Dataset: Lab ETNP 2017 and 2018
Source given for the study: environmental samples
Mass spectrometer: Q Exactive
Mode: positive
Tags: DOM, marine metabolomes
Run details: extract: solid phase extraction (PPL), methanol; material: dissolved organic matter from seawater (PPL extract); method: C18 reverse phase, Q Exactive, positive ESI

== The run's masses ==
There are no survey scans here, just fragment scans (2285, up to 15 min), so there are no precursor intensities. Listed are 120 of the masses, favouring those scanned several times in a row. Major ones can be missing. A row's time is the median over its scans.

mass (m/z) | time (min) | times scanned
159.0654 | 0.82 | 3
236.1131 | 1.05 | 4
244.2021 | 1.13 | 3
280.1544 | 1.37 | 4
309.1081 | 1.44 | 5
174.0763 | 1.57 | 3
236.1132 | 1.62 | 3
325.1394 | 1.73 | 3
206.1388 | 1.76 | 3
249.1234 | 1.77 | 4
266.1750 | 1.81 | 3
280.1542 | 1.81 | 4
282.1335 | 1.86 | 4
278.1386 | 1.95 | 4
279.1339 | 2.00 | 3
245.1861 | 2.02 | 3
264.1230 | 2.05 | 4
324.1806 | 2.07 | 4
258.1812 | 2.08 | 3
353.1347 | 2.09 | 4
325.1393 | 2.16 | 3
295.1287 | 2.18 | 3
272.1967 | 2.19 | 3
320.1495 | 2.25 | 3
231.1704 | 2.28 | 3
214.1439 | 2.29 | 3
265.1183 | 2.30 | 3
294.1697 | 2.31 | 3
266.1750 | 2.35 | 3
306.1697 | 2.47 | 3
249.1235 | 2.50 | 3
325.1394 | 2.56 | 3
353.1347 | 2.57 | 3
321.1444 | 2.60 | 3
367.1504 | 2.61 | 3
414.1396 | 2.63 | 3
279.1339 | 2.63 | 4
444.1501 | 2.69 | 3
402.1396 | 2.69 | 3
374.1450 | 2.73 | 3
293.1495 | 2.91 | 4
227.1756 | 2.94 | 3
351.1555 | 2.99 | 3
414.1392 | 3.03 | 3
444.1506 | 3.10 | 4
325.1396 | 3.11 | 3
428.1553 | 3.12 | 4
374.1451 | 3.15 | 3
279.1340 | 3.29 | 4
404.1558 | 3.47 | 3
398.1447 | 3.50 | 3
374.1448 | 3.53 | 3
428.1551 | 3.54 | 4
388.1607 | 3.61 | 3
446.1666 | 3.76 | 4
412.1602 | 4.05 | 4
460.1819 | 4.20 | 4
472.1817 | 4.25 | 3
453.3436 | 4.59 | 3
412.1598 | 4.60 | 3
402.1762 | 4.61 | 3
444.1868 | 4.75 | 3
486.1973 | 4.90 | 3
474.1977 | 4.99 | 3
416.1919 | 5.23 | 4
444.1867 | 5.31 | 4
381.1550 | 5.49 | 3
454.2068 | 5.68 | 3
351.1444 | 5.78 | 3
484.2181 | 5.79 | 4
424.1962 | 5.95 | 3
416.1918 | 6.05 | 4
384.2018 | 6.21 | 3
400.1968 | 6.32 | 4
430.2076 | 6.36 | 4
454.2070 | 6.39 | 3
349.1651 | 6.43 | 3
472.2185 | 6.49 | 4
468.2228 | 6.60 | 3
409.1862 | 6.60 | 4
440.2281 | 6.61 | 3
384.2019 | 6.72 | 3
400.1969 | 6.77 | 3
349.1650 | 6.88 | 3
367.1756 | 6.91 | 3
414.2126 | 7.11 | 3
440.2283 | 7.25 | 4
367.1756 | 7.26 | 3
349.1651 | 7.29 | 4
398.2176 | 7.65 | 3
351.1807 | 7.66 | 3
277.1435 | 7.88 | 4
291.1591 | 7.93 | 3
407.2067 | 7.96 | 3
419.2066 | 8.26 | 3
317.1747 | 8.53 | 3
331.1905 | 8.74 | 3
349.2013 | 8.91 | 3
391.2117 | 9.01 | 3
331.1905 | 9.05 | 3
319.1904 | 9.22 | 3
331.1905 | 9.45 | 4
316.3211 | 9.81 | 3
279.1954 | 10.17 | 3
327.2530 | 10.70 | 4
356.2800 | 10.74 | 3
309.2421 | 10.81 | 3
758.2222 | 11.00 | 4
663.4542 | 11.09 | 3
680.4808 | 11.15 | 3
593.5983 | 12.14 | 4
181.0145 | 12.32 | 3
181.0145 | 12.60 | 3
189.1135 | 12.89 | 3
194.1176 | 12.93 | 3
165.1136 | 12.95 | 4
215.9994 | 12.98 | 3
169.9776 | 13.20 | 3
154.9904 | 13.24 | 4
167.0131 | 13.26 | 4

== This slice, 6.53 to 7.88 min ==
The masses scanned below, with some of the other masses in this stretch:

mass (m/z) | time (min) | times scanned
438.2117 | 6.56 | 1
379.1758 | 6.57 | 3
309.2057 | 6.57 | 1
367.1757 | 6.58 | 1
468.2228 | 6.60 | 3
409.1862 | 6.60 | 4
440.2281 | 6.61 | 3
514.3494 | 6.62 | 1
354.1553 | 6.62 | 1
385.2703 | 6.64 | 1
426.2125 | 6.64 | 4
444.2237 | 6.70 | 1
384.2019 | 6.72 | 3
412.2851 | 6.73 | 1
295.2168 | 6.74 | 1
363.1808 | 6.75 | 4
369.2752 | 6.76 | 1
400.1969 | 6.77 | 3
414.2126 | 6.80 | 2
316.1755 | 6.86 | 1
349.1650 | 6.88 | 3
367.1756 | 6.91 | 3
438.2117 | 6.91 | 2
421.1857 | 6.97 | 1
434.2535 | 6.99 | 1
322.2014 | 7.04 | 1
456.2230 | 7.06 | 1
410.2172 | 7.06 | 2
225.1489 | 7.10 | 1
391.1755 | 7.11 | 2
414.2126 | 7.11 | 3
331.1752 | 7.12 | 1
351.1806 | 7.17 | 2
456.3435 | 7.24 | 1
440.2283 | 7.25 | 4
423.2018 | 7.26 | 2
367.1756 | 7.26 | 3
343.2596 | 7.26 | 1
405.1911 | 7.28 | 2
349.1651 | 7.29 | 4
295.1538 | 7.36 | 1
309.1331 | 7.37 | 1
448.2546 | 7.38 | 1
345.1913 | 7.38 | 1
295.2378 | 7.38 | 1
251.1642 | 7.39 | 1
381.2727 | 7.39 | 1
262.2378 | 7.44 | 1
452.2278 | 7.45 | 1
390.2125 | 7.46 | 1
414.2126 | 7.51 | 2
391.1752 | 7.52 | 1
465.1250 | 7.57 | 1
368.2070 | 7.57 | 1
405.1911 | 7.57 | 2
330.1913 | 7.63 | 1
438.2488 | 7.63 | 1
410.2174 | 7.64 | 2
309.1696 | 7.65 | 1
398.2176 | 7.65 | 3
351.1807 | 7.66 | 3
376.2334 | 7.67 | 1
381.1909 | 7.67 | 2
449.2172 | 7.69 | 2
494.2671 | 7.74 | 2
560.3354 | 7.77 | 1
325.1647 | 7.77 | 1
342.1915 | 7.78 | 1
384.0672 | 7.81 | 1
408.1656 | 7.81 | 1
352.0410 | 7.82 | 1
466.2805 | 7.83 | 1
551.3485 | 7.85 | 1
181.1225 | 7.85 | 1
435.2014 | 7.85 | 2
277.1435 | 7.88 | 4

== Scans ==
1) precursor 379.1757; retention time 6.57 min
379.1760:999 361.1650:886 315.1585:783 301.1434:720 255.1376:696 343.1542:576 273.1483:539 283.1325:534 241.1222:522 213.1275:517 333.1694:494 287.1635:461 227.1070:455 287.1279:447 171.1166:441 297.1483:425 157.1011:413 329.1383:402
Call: Ion formula C20H27O7+; adduct and structure open.

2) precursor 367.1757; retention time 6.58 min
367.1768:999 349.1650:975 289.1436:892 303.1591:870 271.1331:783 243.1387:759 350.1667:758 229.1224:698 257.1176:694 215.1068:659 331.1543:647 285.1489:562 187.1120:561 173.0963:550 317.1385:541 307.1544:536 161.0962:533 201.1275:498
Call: Ion formula C19H27O7+; adduct and structure open.

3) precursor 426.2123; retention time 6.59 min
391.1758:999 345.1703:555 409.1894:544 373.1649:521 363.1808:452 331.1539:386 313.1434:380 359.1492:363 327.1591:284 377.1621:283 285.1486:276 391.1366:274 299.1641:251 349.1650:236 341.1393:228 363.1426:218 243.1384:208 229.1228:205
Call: Likely formula C21H28O8 ([M+NH4]+, ion C21H32NO8+).

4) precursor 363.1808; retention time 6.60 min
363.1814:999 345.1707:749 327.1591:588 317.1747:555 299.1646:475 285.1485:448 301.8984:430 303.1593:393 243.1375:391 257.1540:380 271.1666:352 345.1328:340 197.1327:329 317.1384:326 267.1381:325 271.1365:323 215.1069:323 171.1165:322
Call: Ion formula C20H27O6+; adduct and structure open.

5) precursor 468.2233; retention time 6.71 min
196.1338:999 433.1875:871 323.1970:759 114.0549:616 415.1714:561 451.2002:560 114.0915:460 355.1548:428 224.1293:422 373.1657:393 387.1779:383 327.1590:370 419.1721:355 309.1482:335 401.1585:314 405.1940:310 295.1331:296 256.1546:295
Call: Ion formula C23H34NO9+; adduct and structure open.

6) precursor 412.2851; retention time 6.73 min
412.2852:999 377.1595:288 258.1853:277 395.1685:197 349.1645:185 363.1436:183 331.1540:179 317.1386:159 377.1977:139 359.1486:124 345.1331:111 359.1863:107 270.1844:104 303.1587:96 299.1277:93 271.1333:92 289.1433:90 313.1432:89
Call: Tentative composition C26H38NO3+. Much of the strong signal is not assigned to this ion.

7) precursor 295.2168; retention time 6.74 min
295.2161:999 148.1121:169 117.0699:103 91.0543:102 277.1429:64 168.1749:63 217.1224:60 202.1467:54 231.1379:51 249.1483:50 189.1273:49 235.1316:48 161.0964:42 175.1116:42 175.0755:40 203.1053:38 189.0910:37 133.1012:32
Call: Ion formula C20H27N2+; adduct and structure open.

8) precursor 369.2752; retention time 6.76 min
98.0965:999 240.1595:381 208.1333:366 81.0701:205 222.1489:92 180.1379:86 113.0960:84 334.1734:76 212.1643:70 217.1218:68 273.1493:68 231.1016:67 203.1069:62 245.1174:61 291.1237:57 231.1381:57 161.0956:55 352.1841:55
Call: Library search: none. Formula candidates: C20H37N2O4+, score 0.58. If right, neutral C20H36N2O4, [M+H]+. By mass alone: 113.0960 C7H13O+, 98.0965 C6H12N+, 81.0701 C6H9+.

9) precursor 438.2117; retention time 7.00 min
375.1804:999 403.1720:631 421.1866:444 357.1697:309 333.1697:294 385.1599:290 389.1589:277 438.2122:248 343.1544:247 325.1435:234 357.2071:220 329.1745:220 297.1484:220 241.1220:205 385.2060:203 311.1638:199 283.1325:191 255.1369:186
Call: Likely formula C22H28O8 ([M+NH4]+, ion C22H32NO8+).

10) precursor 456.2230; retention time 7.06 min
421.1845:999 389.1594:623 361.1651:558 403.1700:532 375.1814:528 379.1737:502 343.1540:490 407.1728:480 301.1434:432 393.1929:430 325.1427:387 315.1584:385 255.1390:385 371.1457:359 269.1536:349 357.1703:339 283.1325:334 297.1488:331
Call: Likely formula C22H30O9 ([M+NH4]+, ion C22H34NO9+).

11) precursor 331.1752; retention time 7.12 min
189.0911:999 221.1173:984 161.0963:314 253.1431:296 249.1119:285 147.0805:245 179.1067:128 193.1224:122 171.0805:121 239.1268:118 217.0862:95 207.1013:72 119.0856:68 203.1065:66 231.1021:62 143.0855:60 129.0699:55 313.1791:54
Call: Likely formula C16H26O7 ([M+H]+, ion C16H27O7+).

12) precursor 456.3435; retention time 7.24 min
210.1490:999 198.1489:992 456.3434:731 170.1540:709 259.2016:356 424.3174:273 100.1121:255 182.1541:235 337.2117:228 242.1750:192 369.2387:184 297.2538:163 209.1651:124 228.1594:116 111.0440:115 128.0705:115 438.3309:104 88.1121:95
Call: Likely formula C24H45N3O5 ([M+H]+, ion C24H46N3O5+).

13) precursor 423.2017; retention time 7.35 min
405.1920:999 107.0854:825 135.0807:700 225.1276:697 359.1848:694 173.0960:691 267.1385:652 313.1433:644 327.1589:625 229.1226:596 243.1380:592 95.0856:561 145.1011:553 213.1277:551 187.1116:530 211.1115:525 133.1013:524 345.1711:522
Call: Ion formula C22H31O8+; adduct and structure open.

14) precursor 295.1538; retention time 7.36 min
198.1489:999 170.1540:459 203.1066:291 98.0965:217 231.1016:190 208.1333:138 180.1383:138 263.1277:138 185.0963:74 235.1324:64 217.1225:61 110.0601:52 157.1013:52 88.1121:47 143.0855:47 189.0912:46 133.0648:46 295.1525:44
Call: Likely formula C16H22O5 ([M+H]+, ion C16H23O5+). Much of the strong signal is not assigned to this ion.

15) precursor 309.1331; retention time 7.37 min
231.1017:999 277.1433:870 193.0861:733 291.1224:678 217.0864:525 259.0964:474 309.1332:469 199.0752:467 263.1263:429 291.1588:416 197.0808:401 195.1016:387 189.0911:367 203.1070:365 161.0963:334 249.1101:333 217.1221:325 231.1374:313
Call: Likely formula C16H20O6 ([M+H]+, ion C16H21O6+).

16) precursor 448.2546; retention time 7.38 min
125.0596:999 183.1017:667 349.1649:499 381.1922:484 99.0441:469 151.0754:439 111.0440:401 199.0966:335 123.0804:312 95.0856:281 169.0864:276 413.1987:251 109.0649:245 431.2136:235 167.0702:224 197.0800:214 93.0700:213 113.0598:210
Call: Likely formula C21H34O9 ([M+NH4]+, ion C21H38NO9+).

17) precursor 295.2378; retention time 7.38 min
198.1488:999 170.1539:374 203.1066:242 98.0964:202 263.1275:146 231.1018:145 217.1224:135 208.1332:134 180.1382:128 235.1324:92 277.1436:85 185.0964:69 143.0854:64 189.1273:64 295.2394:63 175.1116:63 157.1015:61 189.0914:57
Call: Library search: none. Formula candidates: C17H31N2O2+, score 0.19. By mass alone: 170.1539 C10H20NO+, 98.0964 C6H12N+.

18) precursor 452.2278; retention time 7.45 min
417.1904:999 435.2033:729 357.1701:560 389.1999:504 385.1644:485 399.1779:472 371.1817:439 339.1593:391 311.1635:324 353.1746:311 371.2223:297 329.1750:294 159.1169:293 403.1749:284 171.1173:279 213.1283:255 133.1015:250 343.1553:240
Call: Likely formula C23H30O8 ([M+NH4]+, ion C23H34NO8+).

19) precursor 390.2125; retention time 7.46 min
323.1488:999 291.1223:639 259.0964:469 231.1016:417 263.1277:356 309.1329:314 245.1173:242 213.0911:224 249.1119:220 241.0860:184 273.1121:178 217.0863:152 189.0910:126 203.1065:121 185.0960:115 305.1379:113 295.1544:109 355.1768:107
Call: Likely formula C18H28O8 ([M+NH4]+, ion C18H32NO8+).

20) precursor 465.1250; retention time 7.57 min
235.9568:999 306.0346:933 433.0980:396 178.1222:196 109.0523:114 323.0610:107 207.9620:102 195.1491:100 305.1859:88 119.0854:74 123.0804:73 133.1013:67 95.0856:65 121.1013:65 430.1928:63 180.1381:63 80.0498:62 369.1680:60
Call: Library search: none. Formula candidates: C22H26ClN2O5S+, score 0.13. Precursor loses CH4O to 433.0980. By mass alone: 133.1013 C10H13+, 123.0804 C8H11O+, 121.1013 C9H13+, 119.0854 C9H11+, 95.0856 C7H11+.

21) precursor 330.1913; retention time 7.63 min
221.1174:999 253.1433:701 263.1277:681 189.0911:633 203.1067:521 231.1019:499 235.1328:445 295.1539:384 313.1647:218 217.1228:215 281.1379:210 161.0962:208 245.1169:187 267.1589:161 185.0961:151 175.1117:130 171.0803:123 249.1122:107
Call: Likely formula C16H24O6 ([M+NH4]+, ion C16H28NO6+).

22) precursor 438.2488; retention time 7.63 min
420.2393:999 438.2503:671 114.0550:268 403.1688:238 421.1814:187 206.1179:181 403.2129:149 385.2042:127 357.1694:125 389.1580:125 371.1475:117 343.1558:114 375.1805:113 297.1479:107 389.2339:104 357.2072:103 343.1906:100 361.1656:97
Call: Ion formula C23H36NO7+; adduct and structure open.

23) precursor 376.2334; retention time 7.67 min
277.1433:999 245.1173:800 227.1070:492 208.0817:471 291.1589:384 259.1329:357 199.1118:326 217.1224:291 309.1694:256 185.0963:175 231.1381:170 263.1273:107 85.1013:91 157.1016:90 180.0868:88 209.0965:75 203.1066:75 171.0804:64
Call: Ion formula C18H34NO7+; adduct and structure open.

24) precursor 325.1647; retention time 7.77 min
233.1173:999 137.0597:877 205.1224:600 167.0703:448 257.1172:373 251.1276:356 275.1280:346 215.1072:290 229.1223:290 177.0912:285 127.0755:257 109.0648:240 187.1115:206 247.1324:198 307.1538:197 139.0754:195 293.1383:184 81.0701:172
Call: Ion formula C17H25O6+; adduct and structure open.

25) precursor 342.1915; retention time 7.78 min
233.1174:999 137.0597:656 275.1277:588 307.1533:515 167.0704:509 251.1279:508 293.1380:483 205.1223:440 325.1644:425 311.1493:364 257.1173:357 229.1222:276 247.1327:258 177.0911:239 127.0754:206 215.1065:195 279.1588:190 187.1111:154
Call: Likely formula C17H24O6 ([M+NH4]+, ion C17H28NO6+).

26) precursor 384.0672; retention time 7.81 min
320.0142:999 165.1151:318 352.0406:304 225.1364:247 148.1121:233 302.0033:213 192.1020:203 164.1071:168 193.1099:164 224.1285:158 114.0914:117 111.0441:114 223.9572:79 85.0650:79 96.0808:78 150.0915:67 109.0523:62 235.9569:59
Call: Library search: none. Formula candidates: C17H19ClNO5S+, score 0.09. Precursor loses CH4O to 352.0406. By mass alone: 164.1071 C10H14NO+, 148.1121 C10H14N+, 114.0914 C6H12NO+, 111.0441 C6H7O2+, 85.0650 C5H9O+.

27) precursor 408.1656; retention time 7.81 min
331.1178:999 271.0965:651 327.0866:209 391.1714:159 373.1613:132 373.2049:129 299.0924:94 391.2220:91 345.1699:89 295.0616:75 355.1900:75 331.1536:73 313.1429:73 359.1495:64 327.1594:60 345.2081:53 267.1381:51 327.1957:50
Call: Likely formula C20H22O8 ([M+NH4]+, ion C20H26NO8+).

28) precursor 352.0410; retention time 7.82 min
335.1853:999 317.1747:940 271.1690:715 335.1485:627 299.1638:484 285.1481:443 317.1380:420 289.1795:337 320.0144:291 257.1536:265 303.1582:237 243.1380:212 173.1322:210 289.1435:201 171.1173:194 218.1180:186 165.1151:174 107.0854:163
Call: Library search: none. Formula: undetermined. Precursor loses CH4O to 320.0144. By mass alone: 107.0854 C8H11+.

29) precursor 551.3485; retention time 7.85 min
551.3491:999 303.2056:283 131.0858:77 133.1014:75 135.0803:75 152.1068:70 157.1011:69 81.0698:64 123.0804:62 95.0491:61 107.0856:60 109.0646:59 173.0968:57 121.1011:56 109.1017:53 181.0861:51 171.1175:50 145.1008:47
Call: Likely formula C33H46N2O5 ([M+H]+, ion C33H47N2O5+). A better scan would help confirm this.

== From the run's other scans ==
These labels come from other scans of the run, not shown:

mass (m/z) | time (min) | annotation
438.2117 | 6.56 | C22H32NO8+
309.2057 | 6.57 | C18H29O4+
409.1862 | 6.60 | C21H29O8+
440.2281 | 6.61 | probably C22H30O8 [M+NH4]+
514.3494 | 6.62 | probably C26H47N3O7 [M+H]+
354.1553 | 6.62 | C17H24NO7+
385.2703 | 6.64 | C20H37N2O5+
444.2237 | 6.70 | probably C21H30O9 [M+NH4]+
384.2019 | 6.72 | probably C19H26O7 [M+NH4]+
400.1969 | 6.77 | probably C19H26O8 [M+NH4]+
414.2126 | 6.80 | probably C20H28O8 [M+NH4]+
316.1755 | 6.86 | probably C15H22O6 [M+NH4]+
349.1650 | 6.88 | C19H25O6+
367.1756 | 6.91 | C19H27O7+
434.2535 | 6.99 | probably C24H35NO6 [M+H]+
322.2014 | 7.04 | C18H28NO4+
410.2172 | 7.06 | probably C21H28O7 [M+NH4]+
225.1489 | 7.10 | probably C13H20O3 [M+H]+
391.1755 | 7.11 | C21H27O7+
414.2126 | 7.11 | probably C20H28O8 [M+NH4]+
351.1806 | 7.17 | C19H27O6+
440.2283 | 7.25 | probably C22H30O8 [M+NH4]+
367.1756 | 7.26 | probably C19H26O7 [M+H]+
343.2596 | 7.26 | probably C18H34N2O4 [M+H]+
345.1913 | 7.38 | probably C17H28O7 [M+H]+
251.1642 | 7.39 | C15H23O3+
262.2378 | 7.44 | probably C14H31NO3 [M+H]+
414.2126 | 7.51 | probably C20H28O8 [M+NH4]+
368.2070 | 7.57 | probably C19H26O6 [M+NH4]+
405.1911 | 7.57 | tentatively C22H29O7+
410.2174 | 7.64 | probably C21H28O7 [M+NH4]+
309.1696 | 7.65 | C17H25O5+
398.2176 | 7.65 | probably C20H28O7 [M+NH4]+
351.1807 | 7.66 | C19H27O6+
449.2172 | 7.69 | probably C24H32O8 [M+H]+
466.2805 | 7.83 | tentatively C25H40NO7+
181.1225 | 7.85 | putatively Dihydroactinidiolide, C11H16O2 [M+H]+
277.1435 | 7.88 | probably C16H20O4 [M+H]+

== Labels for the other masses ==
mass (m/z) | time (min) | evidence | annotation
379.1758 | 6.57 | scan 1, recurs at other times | C20H27O7+ (perhaps background, or a peak's tail)
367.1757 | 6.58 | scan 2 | C19H27O7+
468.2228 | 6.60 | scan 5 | C23H34NO9+
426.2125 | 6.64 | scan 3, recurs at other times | probably C21H28O8 [M+NH4]+ (perhaps background, or a peak's tail)
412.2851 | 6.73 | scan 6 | tentatively C26H38NO3+ (the spectrum may be mixed)
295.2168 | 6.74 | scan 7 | probably C20H27N2+
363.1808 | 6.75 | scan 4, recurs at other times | C20H27O6+ (perhaps background, or a peak's tail)
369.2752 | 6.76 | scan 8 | unknown
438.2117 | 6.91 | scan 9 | probably C22H28O8 [M+NH4]+
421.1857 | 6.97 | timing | probably [M+H]+ of the molecule that gives 438.2117 (C22H28O8)
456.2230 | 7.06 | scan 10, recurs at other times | probably C22H30O9 [M+NH4]+ (perhaps background, or a peak's tail)
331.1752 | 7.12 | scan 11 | probably C16H26O7 [M+H]+
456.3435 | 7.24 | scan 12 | probably C24H45N3O5 [M+H]+
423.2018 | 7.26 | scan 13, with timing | probably [M+H]+ of the molecule that gives 440.2283 (C22H30O8)
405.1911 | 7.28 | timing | probably [M+H-H2O]+ of the molecule that gives 440.2283 (C22H30O8)
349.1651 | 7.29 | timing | probably [M+H-H2O]+ of the molecule that gives 367.1756 (C19H26O7)
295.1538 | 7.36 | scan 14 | probably C16H22O5 [M+H]+ (the spectrum may be mixed)
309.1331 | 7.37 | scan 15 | probably C16H20O6 [M+H]+
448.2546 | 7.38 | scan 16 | probably C21H34O9 [M+NH4]+
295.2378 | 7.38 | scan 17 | unknown
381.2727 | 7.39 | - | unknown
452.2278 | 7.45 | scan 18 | probably C23H30O8 [M+NH4]+
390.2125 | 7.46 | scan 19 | probably C18H28O8 [M+NH4]+
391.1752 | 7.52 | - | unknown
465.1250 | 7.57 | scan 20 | unknown
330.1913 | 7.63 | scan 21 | probably C16H24O6 [M+NH4]+
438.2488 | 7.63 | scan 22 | C23H36NO7+
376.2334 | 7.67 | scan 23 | C18H34NO7+
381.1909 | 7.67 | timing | probably [M+H]+ of the molecule that gives 398.2176 (C20H28O7)
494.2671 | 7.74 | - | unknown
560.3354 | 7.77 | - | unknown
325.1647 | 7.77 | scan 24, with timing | probably [M+H]+ of the molecule that gives 342.1915 (C17H24O6)
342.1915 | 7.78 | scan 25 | probably C17H24O6 [M+NH4]+
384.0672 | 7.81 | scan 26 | unknown
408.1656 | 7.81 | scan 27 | probably C20H22O8 [M+NH4]+
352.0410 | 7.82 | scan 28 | unknown
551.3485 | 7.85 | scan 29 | probably C33H46N2O5 [M+H]+
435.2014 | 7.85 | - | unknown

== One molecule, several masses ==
- At 6.91 min, 2 masses probably come from one molecule, C22H28O8: 438.2117 [M+NH4]+ and 421.1857 [M+H]+.
- At 7.25 min, 3 masses probably come from one molecule, C22H30O8: 440.2283 [M+NH4]+, 423.2018 [M+H]+ and 405.1911 [M+H-H2O]+.
- At 7.26 min, 2 masses probably come from one molecule, C19H26O7: 367.1756 [M+H]+ and 349.1651 [M+H-H2O]+.
- At 7.65 min, 2 masses probably come from one molecule, C20H28O7: 398.2176 [M+NH4]+ and 381.1909 [M+H]+.
- At 7.78 min, 2 masses probably come from one molecule, C17H24O6: 342.1915 [M+NH4]+ and 325.1647 [M+H]+.